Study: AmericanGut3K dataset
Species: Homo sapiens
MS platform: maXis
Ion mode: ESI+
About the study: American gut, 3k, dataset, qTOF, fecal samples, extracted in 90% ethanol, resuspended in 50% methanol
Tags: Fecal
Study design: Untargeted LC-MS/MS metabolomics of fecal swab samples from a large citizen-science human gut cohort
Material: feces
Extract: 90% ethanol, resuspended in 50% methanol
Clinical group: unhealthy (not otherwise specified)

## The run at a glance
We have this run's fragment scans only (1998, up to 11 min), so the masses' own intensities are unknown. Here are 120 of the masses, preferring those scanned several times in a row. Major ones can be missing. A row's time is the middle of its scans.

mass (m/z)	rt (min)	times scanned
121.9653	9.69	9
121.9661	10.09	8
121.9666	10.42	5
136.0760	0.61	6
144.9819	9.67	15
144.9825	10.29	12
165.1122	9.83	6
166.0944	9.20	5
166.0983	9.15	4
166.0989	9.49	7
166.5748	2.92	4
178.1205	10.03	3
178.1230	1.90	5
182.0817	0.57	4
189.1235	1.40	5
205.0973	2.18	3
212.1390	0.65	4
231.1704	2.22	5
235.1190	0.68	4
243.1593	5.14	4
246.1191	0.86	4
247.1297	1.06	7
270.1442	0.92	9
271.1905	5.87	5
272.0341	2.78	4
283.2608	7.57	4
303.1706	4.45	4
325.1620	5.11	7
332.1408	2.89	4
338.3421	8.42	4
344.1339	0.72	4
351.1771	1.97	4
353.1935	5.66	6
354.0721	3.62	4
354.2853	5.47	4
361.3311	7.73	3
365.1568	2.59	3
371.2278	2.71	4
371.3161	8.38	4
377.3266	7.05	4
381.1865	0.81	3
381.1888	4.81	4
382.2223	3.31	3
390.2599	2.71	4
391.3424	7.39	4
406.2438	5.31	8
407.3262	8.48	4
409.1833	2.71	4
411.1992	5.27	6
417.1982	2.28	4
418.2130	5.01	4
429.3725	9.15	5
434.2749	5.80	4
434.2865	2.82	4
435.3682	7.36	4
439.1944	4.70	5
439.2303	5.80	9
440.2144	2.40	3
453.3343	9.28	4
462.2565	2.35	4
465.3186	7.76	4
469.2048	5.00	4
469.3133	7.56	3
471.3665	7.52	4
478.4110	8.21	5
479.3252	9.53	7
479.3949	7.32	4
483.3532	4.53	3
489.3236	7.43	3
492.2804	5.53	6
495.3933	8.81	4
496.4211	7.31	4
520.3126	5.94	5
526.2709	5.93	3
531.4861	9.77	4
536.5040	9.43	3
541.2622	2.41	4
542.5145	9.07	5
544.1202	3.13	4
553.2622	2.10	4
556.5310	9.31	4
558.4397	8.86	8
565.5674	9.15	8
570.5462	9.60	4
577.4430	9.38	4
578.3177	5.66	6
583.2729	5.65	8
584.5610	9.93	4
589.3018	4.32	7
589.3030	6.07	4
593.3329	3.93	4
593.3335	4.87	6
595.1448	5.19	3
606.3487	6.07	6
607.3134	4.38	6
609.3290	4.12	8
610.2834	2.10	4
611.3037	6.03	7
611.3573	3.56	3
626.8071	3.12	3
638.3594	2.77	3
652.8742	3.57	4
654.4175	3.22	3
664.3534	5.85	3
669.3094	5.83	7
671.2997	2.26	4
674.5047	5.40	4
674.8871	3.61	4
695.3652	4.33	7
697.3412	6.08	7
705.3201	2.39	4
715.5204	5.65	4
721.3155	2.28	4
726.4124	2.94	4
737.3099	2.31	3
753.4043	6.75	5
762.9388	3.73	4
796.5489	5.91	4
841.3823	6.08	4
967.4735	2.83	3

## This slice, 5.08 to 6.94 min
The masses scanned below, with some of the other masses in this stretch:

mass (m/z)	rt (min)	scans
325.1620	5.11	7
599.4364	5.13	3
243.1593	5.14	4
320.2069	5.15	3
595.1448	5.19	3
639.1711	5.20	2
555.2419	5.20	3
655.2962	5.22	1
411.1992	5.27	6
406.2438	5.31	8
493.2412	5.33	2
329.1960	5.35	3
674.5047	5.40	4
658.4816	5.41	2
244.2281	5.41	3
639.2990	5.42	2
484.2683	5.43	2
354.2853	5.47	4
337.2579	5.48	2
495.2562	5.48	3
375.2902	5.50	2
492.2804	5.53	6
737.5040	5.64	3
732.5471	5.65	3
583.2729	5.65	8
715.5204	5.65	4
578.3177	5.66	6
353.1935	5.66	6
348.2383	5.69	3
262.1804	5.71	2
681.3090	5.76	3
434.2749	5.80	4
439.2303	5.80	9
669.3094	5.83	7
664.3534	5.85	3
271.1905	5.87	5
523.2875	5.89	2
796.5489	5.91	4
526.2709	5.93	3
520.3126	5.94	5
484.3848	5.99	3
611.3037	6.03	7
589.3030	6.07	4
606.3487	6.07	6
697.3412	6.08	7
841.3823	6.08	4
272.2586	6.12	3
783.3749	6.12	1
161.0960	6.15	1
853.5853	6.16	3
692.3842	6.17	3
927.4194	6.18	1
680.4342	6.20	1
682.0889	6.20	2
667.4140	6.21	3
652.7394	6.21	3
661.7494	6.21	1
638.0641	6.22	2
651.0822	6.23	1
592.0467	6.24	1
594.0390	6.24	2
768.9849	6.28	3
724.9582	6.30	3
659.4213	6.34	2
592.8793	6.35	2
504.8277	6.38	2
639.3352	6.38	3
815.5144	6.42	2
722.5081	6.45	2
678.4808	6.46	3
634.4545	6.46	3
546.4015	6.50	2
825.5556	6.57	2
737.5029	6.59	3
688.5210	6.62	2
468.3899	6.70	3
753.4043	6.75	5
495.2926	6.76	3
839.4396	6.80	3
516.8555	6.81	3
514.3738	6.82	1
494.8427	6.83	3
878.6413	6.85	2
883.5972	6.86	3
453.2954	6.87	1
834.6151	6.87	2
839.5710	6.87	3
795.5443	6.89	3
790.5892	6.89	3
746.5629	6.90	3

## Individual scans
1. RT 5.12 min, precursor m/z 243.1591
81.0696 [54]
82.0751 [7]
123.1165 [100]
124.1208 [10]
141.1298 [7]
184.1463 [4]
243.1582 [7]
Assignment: Ion C13H23O4+, likely [M+H]+ of C13H22O4; structure open. (p = 0.92).
Peaks: 81.0696 C6H9+ (loss of C7H14O4); 123.1165 C9H15+ (loss of C4H8O4); 243.1582 C13H23O4+ (precursor)

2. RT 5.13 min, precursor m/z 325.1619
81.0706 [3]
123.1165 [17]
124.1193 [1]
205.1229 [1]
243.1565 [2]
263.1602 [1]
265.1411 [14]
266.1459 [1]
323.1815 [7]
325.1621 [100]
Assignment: Ion C15H26NaO6+, likely [M+Na]+ of C15H26O6; structure open. (p = 0.98).
Possible structures for C15H26O6 [M+Na]+ (probability): 2,2-bis(acetyloxymethyl)heptyl acetate, CCCCCC(COC(C)=O)(COC(C)=O)COC(C)=O: 8%; (3,6-diacetyloxy-2,4-dimethylheptyl) acetate, CC(=O)OCC(C)C(OC(C)=O)C(C)CC(C)OC(C)=O: 8%; none of these: 84%
Peaks: 81.0706 C6H9+; 123.1165 C9H15+; 205.1229 C13H17O2+; 243.1565 C11H24NaO4+ (loss of C4H2O2); 265.1411 C13H22NaO4+ (loss of C2H4O2); 325.1621 C15H26NaO6+ (precursor)

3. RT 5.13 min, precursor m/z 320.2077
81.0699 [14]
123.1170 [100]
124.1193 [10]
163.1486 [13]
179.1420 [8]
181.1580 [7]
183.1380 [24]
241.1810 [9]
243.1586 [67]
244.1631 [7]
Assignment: Comes out with scan 2, and the two masses fit one molecule, C15H26O6, as [M+Na]+ there and [M+NH4]+ here. The ion is then C15H30NO6+.
Peaks: 81.0699 C6H9+; 123.1170 C9H15+ (loss of C6H15NO6); 163.1486 C12H19+; 181.1580 C12H21O+ (loss of C3H9NO5); 183.1380 C11H19O2+ (loss of C4H11NO4); 243.1586 C13H23O4+ (loss of C2H7NO2)

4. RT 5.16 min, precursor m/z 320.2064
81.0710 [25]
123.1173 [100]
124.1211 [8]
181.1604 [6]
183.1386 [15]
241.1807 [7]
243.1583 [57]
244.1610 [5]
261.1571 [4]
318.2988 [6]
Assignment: Appears at about the same time as scan 2, and the two masses fit one molecule, C15H26O6, as [M+Na]+ there and [M+NH4]+ here. That would make the ion C15H30NO6+.
Peaks: 123.1173 C9H15+ (loss of C6H15NO6); 183.1386 C11H19O2+ (loss of C4H11NO4); 241.1807 C14H25O3+ (loss of CH5NO3); 243.1583 C13H23O4+ (loss of C2H7NO2)

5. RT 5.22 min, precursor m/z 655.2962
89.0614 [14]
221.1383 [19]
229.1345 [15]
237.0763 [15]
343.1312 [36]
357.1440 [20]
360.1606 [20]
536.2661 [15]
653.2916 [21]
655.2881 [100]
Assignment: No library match. No formula scored well.

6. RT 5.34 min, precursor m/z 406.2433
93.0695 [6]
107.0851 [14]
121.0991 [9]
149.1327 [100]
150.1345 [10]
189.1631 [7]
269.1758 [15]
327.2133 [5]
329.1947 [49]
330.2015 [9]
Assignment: Ion C19H36NO8+, likely [M+NH4]+ of C19H32O8; structure open. (p = 0.97). Class: Carboxylic acids and derivatives.
Peaks: 93.0695 C7H9+; 107.0851 C8H11+; 149.1327 C11H17+; 189.1631 C14H21+; 269.1758 C15H25O4+ (loss of C4H11NO4); 329.1947 C17H29O6+ (loss of C2H7NO2)

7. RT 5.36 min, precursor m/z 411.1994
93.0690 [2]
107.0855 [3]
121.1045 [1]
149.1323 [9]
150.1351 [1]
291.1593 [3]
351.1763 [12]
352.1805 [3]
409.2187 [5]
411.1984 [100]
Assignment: Elutes with scan 6, and the two masses fit one molecule, C19H32O8, as [M+NH4]+ there and [M+Na]+ here. The ion is then C19H32NaO8+.
Peaks: 93.0690 C7H9+; 107.0855 C8H11+; 149.1323 C11H17+; 291.1593 C17H23O4+; 351.1763 C17H28NaO6+ (loss of C2H4O2); 411.1984 C19H32NaO8+ (precursor)

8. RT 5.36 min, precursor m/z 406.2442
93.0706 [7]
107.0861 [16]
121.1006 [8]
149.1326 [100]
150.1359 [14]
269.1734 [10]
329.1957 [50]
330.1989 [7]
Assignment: Ion C19H36NO8+, likely [M+NH4]+ of C19H32O8; structure open. (p = 0.99). Class: Carboxylic acids and derivatives.
Peaks: 93.0706 C7H9+; 107.0861 C8H11+; 121.1006 C9H13+; 149.1326 C11H17+; 329.1957 C17H29O6+ (loss of C2H7NO2)

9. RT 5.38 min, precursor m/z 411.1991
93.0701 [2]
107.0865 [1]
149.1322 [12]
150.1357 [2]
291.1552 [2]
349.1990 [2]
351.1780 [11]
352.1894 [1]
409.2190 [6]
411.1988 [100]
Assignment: Elutes with scan 6, and together they fit one molecule, C19H32O8, as [M+NH4]+ there and [M+Na]+ here. So this ion is probably C19H32NaO8+.
Peaks: 93.0701 C7H9+; 149.1322 C11H17+; 349.1990 C18H30NaO5+ (loss of CH2O3); 351.1780 C17H28NaO6+ (loss of C2H4O2); 352.1894 C19H28O6+•; 411.1988 C19H32NaO8+ (precursor)

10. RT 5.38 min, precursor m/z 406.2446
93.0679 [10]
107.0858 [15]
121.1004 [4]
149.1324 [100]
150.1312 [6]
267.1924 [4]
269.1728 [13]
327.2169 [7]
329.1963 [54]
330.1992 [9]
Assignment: Ion C19H36NO8+, likely [M+NH4]+ of C19H32O8; structure open. (p = 0.98). Class: Carboxylic acids and derivatives.
Peaks: 107.0858 C8H11+; 121.1004 C9H13+; 149.1324 C11H17+; 327.2169 C18H31O5+ (loss of CH5NO3); 329.1963 C17H29O6+ (loss of C2H7NO2)

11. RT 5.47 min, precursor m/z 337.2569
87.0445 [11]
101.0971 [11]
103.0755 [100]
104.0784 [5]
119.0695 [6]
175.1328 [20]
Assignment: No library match. No formula scored well. Fragments with one fitting formula: 103.0755 C5H11O2+, 87.0445 C4H7O2+.

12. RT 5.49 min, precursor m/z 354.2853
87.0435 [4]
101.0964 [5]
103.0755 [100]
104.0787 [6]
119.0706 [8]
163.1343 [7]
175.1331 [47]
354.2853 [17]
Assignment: Tentatively CCCCOCCOCCOCOCCOCCOCCCC (C17H36O6, [M+NH4]+). (p = 0.60). Class: Organooxygen compounds.
Possible structures for C17H36O6 [M+NH4]+ (probability): CCCCOCCOCCOCOCCOCCOCCCC: 60%; none of these: 40%
Peaks: 87.0435 C4H7O2+; 101.0964 C6H13O+; 103.0755 C5H11O2+; 119.0706 C5H11O3+; 175.1331 C9H19O3+; 354.2853 C17H40NO6+ (precursor)

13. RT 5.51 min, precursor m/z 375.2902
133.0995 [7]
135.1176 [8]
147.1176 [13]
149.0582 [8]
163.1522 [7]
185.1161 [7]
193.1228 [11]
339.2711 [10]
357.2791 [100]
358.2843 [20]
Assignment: Composition C24H39O3+; not identified further. (p = 1.00). Class: Steroids and steroid derivatives.
Peaks: 135.1176 C10H15+; 147.1176 C11H15+; 193.1228 C12H17O2+ (loss of C12H22O); 357.2791 C24H37O2+ (loss of H2O)

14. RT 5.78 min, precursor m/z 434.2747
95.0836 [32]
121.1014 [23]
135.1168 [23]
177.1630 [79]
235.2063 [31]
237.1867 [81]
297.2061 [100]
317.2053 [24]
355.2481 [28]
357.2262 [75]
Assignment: Ion C21H40NO8+, likely [M+NH4]+ of C21H36O8; structure open. (p = 0.95). Class: Carboxylic acids and derivatives.
Possible structures for C21H36O8 [M+NH4]+ (probability): [7-acetyloxy-4,4-bis(3-acetyloxypropyl)heptyl] acetate, CC(=O)OCCCC(CCCOC(C)=O)(CCCOC(C)=O)CCCOC(C)=O: 7%; [(2S,3S,4R)-2,3,4-triacetyloxytridecyl] acetate, CCCCCCCCCC(OC(C)=O)C(OC(C)=O)C(COC(C)=O)OC(C)=O: 5%; none of these: 88%
Peaks: 121.1014 C9H13+; 135.1168 C10H15+; 177.1630 C13H21+; 235.2063 C16H27O+ (loss of C5H13NO7); 297.2061 C17H29O4+ (loss of C4H11NO4); 355.2481 C20H35O5+ (loss of CH5NO3); 357.2262 C19H33O6+ (loss of C2H7NO2)

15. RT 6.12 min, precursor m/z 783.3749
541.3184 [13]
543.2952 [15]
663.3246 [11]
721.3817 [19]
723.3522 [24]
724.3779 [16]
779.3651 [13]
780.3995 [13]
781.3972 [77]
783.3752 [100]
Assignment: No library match. No formula scored well. Losses from the precursor: C2H4O2 to 723.3522.

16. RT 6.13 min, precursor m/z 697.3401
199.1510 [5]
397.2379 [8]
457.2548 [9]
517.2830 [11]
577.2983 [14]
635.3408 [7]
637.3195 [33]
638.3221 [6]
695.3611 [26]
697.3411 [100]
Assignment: Tentative composition C33H54NaO14+. This scan alone may not settle the call. (p = 0.81).
Peaks: 457.2548 C25H38NaO6+; 635.3408 C32H52NaO11+ (loss of CH2O3); 637.3195 C31H50NaO12+ (loss of C2H4O2); 697.3411 C33H54NaO14+ (precursor)

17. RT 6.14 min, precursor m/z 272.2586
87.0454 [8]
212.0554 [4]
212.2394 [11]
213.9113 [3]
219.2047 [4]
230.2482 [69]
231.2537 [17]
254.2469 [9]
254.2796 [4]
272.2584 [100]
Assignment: Ion C16H34NO2+, likely [M+H]+ of C16H33NO2; structure open. This scan alone may not settle the call. (p = 0.76).
Peaks: 230.2482 C14H32NO+ (loss of C2H2O); 254.2469 C16H32NO+ (loss of H2O); 272.2584 C16H34NO2+ (precursor)

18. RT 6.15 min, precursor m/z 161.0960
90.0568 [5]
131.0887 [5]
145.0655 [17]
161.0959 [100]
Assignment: Ion C11H13O+, likely [M+H]+ of C11H12O; structure open. (p = 0.71).
Peaks: 145.0655 C10H9O+ (loss of CH4); 161.0959 C11H13O+ (precursor)

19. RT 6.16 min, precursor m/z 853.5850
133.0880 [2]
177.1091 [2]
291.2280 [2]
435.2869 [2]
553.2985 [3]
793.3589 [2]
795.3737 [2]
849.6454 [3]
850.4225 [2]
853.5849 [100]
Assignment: Tentative composition C42H86NaO15+. Another ion of the same compound would help confirm this.

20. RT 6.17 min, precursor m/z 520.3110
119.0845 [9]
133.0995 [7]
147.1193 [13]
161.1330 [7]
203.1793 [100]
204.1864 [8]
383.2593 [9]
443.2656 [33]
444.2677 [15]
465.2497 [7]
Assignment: Composition C25H46NO10+; not identified further. This scan alone may not settle the call. (p = 0.92).
Peaks: 119.0845 C9H11+; 161.1330 C12H17+; 203.1793 C15H23+; 443.2656 C23H39O8+ (loss of C2H7NO2)

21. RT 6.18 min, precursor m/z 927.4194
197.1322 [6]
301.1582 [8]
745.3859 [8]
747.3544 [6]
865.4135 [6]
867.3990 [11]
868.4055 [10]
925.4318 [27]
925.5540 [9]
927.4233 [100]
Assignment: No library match. No formula scored well. Losses from the precursor: C2H4O2 to 867.3990, C6H12O6 to 747.3544.

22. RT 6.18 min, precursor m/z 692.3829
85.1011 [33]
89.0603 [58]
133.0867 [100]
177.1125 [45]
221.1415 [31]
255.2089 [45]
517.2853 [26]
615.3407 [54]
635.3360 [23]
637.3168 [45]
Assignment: Tentative composition C33H58NO14+.

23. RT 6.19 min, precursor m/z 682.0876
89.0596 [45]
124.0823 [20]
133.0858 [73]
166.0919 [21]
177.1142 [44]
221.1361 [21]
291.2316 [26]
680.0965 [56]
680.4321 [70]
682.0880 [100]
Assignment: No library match. No formula scored well. Fragments with one fitting formula: 89.0596 C4H9O2+. Commonly read as 89.0596 (polyethylene glycol unit), though other structures fit.

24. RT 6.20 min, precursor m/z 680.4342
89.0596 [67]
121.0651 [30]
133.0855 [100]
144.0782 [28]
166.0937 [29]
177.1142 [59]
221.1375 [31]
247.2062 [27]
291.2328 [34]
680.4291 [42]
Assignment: Tentative composition C35H63NNaO10+. Another ion of the same compound would help confirm this. (p = 0.64).
Peaks: 121.0651 C8H9O+; 144.0782 C8H11NNa+; 247.2062 C17H27O+; 291.2328 C19H31O2+; 680.4291 C35H63NNaO10+ (precursor)

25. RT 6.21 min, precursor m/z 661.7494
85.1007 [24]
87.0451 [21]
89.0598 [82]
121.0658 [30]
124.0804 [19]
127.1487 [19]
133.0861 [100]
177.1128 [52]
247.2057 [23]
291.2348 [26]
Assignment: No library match. No formula scored well. Fragments with one fitting formula: 127.1487 C9H19+, 89.0598 C4H9O2+, 85.1007 C6H13+. Commonly read as 89.0598 (polyethylene glycol unit), though other structures fit.

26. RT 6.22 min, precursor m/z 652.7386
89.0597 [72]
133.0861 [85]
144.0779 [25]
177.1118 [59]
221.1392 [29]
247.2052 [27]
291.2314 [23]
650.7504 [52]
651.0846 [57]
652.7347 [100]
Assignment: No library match. No formula scored well. Fragments with one fitting formula: 89.0597 C4H9O2+. Commonly read as 89.0597 (polyethylene glycol unit), though other structures fit.

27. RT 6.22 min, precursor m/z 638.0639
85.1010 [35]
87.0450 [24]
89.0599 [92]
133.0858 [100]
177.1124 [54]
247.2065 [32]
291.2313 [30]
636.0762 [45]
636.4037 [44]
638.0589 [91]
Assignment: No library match. No formula scored well. Fragments with one fitting formula: 89.0599 C4H9O2+, 85.1010 C6H13+. Commonly read as 89.0599 (polyethylene glycol unit), though other structures fit.

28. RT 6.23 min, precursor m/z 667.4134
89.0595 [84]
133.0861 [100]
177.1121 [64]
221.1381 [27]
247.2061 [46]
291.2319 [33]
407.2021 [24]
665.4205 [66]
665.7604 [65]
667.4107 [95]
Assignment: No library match. No formula scored well. Fragments with one fitting formula: 89.0595 C4H9O2+. Commonly read as 89.0595 (polyethylene glycol unit), though other structures fit.

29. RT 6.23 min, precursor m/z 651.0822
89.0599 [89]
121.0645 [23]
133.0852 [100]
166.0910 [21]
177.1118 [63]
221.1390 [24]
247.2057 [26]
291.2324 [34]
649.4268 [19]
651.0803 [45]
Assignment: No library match. No formula scored well. Fragments with one fitting formula: 89.0599 C4H9O2+. Commonly read as 89.0599 (polyethylene glycol unit), though other structures fit.

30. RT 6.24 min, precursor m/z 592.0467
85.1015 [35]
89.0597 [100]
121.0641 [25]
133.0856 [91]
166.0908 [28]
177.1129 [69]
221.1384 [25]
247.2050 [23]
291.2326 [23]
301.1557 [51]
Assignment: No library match. No formula scored well. Fragments with one fitting formula: 89.0597 C4H9O2+, 85.1015 C6H13+. Commonly read as 89.0597 (polyethylene glycol unit), though other structures fit.

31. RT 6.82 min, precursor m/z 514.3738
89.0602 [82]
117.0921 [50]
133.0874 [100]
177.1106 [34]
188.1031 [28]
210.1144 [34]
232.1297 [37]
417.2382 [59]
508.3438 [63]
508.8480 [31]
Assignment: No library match. No formula scored well. Fragments with one fitting formula: 89.0602 C4H9O2+. Commonly read as 89.0602 (polyethylene glycol unit), though other structures fit.

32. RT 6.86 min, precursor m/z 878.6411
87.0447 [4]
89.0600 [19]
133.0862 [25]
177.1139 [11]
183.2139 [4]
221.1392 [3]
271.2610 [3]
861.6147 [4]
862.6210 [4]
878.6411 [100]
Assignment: Tentative composition C43H92NO16+. This scan alone may not settle the call. (p = 0.74).
Peaks: 87.0447 C4H7O2+; 89.0600 C4H9O2+; 177.1139 C11H15NO+•; 221.1392 C10H21O5+; 861.6147 C43H89O16+ (loss of NH3); 878.6411 C43H92NO16+ (precursor)

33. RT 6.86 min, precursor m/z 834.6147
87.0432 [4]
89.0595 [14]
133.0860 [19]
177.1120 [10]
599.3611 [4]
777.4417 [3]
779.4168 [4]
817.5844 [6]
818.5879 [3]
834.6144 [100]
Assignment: Tentative composition C41H88NO15+. (p = 0.68).
Possible structures for C41H84O15 [M+NH4]+ (probability): CCCCCCCCCCCCCOCCOCCOCCOCCOCCOCCOCCOCCOCCOCCOCCOCCOCCOCCO: 32%; CC(C)CCCCCCCCCCOCCOCCOCCOCCOCCOCCOCCOCCOCCOCCOCCOCCOCCOCCO: 5%; none of these: 63%
Peaks: 87.0432 C4H7O2+; 89.0595 C4H9O2+; 177.1120 C8H17O4+; 834.6144 C41H88NO15+ (precursor)

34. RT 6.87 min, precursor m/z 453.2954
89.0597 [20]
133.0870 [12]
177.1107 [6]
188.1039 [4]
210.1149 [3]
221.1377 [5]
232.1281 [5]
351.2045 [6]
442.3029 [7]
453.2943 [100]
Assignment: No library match. No formula scored well. Fragments with one fitting formula: 89.0597 C4H9O2+. Commonly read as 89.0597 (polyethylene glycol unit), though other structures fit.

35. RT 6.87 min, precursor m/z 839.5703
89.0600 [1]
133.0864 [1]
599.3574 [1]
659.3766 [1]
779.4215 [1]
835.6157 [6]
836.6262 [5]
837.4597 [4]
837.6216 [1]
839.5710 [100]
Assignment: Tentative composition C41H84NaO15+. Another ion of the same compound would help confirm this.

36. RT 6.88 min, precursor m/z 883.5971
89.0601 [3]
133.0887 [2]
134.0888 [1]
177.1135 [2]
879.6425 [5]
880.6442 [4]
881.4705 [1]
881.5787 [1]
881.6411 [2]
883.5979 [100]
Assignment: Tentative composition C43H88NaO16+. Another ion of the same compound would help confirm this.

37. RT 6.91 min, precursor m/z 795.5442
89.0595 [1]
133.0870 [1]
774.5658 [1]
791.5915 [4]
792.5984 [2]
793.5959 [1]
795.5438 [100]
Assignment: Composition C39H80NaO14+; not identified further. Another ion of the same compound would help confirm this.

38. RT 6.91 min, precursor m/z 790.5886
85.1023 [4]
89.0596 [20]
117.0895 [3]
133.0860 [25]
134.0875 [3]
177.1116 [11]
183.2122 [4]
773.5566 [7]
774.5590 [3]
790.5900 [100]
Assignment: Ion C39H84NO14+, likely [M+NH4]+ of C39H80O14; structure open. (p = 0.89). Class: Organooxygen compounds.
Possible structures for C39H80O14 [M+NH4]+ (probability): CCCCCCCCCCCCCOCCOCCOCCOCCOCCOCCOCCOCCOCCOCCOCCOCCOCCO: 37%; CC(C)CCCCCCCCCCOCCOCCOCCOCCOCCOCCOCCOCCOCCOCCOCCOCCOCCO: 6%; none of these: 57%
Peaks: 89.0596 C4H9O2+; 177.1116 C8H17O4+; 790.5900 C39H84NO14+ (precursor)

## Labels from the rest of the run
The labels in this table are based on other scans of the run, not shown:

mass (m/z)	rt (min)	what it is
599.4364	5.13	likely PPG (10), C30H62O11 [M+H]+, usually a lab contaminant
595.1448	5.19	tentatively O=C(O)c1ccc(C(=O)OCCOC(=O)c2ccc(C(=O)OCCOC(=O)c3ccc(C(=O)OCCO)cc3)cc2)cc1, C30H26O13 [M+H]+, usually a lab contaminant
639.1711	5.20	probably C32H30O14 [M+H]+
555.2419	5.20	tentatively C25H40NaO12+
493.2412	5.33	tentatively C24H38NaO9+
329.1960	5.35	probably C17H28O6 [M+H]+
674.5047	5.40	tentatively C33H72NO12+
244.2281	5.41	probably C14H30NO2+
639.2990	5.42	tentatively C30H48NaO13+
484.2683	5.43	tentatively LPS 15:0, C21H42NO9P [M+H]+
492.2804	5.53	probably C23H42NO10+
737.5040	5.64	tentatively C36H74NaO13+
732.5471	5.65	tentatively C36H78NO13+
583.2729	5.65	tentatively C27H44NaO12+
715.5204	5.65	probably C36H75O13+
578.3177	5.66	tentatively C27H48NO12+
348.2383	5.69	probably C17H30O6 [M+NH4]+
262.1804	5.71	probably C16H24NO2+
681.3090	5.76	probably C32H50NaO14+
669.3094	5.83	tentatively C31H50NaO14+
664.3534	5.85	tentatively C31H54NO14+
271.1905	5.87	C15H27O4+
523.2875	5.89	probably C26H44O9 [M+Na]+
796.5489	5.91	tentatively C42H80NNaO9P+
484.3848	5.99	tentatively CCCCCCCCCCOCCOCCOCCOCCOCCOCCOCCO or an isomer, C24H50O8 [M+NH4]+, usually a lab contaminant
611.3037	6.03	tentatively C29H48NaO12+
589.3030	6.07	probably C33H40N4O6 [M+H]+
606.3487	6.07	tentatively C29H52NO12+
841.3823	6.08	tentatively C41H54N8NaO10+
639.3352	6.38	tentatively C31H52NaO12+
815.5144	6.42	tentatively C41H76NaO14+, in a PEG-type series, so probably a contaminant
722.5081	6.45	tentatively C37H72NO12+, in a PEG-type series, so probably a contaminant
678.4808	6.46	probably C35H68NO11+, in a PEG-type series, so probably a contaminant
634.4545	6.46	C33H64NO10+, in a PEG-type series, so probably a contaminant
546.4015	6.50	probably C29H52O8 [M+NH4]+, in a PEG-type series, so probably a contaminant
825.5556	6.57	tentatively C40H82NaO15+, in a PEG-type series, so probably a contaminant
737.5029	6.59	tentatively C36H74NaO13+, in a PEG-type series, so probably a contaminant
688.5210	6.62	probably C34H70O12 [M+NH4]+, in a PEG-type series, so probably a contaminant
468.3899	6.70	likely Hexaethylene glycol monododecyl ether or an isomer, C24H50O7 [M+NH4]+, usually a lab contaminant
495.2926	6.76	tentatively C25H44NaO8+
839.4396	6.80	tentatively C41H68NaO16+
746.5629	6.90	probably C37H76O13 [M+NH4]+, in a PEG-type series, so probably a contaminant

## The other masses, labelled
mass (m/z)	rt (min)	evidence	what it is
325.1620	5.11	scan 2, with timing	probably [M+Na]+ of the molecule that gives 320.2069 (C15H26O6)
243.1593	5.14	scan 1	probably C13H22O4 [M+H]+
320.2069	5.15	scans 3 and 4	probably C15H26O6 [M+NH4]+
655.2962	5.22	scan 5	unknown
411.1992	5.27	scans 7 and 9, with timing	probably [M+Na]+ of the molecule that gives 406.2438 (C19H32O8)
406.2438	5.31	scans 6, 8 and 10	probably C19H32O8 [M+NH4]+
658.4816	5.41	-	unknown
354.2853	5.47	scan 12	tentatively CCCCOCCOCCOCOCCOCCOCCCC, C17H36O6 [M+NH4]+, usually a lab contaminant
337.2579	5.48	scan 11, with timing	probably [M+H]+ of the molecule that gives 354.2853 (tentatively CCCCOCCOCCOCOCCOCCOCCCC), usually a lab contaminant
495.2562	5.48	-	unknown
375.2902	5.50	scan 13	C24H39O3+
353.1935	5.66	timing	probably [M+Na]+ of the molecule that gives 348.2383 (C17H30O6)
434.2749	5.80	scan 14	probably C21H36O8 [M+NH4]+
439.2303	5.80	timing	probably [M+Na]+ of the molecule that gives 434.2749 (C21H36O8)
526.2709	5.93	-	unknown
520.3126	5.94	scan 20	probably C25H46NO10+
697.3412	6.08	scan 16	tentatively C33H54NaO14+
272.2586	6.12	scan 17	probably C16H33NO2 [M+H]+
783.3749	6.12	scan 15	unknown
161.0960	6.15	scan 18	probably C11H12O [M+H]+
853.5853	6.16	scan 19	tentatively C42H86NaO15+
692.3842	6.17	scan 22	tentatively C33H58NO14+
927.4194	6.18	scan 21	unknown
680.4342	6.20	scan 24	tentatively C35H63NNaO10+
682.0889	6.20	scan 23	unknown
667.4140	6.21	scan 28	unknown
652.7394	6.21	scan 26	unknown
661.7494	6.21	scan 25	unknown
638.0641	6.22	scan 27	unknown
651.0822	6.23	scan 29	unknown
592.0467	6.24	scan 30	unknown
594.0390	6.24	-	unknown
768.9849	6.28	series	likely an ethoxylated polymer, one of a series 44.026 Da apart in neutral mass
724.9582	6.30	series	likely an ethoxylated polymer, one of a series 44.026 Da apart in neutral mass
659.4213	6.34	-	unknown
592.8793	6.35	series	likely an ethoxylated polymer, one of a series 44.026 Da apart in neutral mass
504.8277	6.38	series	likely an ethoxylated polymer, one of a series 44.026 Da apart in neutral mass
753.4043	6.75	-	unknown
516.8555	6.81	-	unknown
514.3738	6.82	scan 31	unknown
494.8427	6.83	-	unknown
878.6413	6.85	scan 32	tentatively C43H92NO16+, in a PEG-type series, so probably a contaminant
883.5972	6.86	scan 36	tentatively C43H88NaO16+, in a PEG-type series, so probably a contaminant
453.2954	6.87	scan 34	unknown
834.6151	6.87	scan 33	tentatively C41H88NO15+, in a PEG-type series, so probably a contaminant
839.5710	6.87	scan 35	tentatively C41H84NaO15+, in a PEG-type series, so probably a contaminant
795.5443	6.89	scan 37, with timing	probably [M+Na]+ of the molecule that gives 790.5892 (C39H80O14), in a PEG-type series, so probably a contaminant
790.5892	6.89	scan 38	probably C39H80O14 [M+NH4]+, in a PEG-type series, so probably a contaminant

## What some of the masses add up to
- At 5.15 min, 2 masses probably come from one molecule, C15H26O6: 320.2069 [M+NH4]+ and 325.1620 [M+Na]+.
- At 5.31 min, 2 masses probably come from one molecule, C19H32O8: 406.2438 [M+NH4]+ and 411.1992 [M+Na]+.
- At 5.47 min, 2 masses probably come from one molecule, tentatively CCCCOCCOCCOCOCCOCCOCCCC (C17H36O6), usually a lab contaminant: 354.2853 [M+NH4]+ and 337.2579 [M+H]+.
- At 5.69 min, 2 masses probably come from one molecule, C17H30O6: 348.2383 [M+NH4]+ and 353.1935 [M+Na]+.
- At 5.80 min, 2 masses probably come from one molecule, C21H36O8: 434.2749 [M+NH4]+ and 439.2303 [M+Na]+.
- At 6.89 min, 2 masses probably come from one molecule, C39H80O14, in a PEG-type series, so probably a contaminant: 790.5892 [M+NH4]+ and 795.5443 [M+Na]+.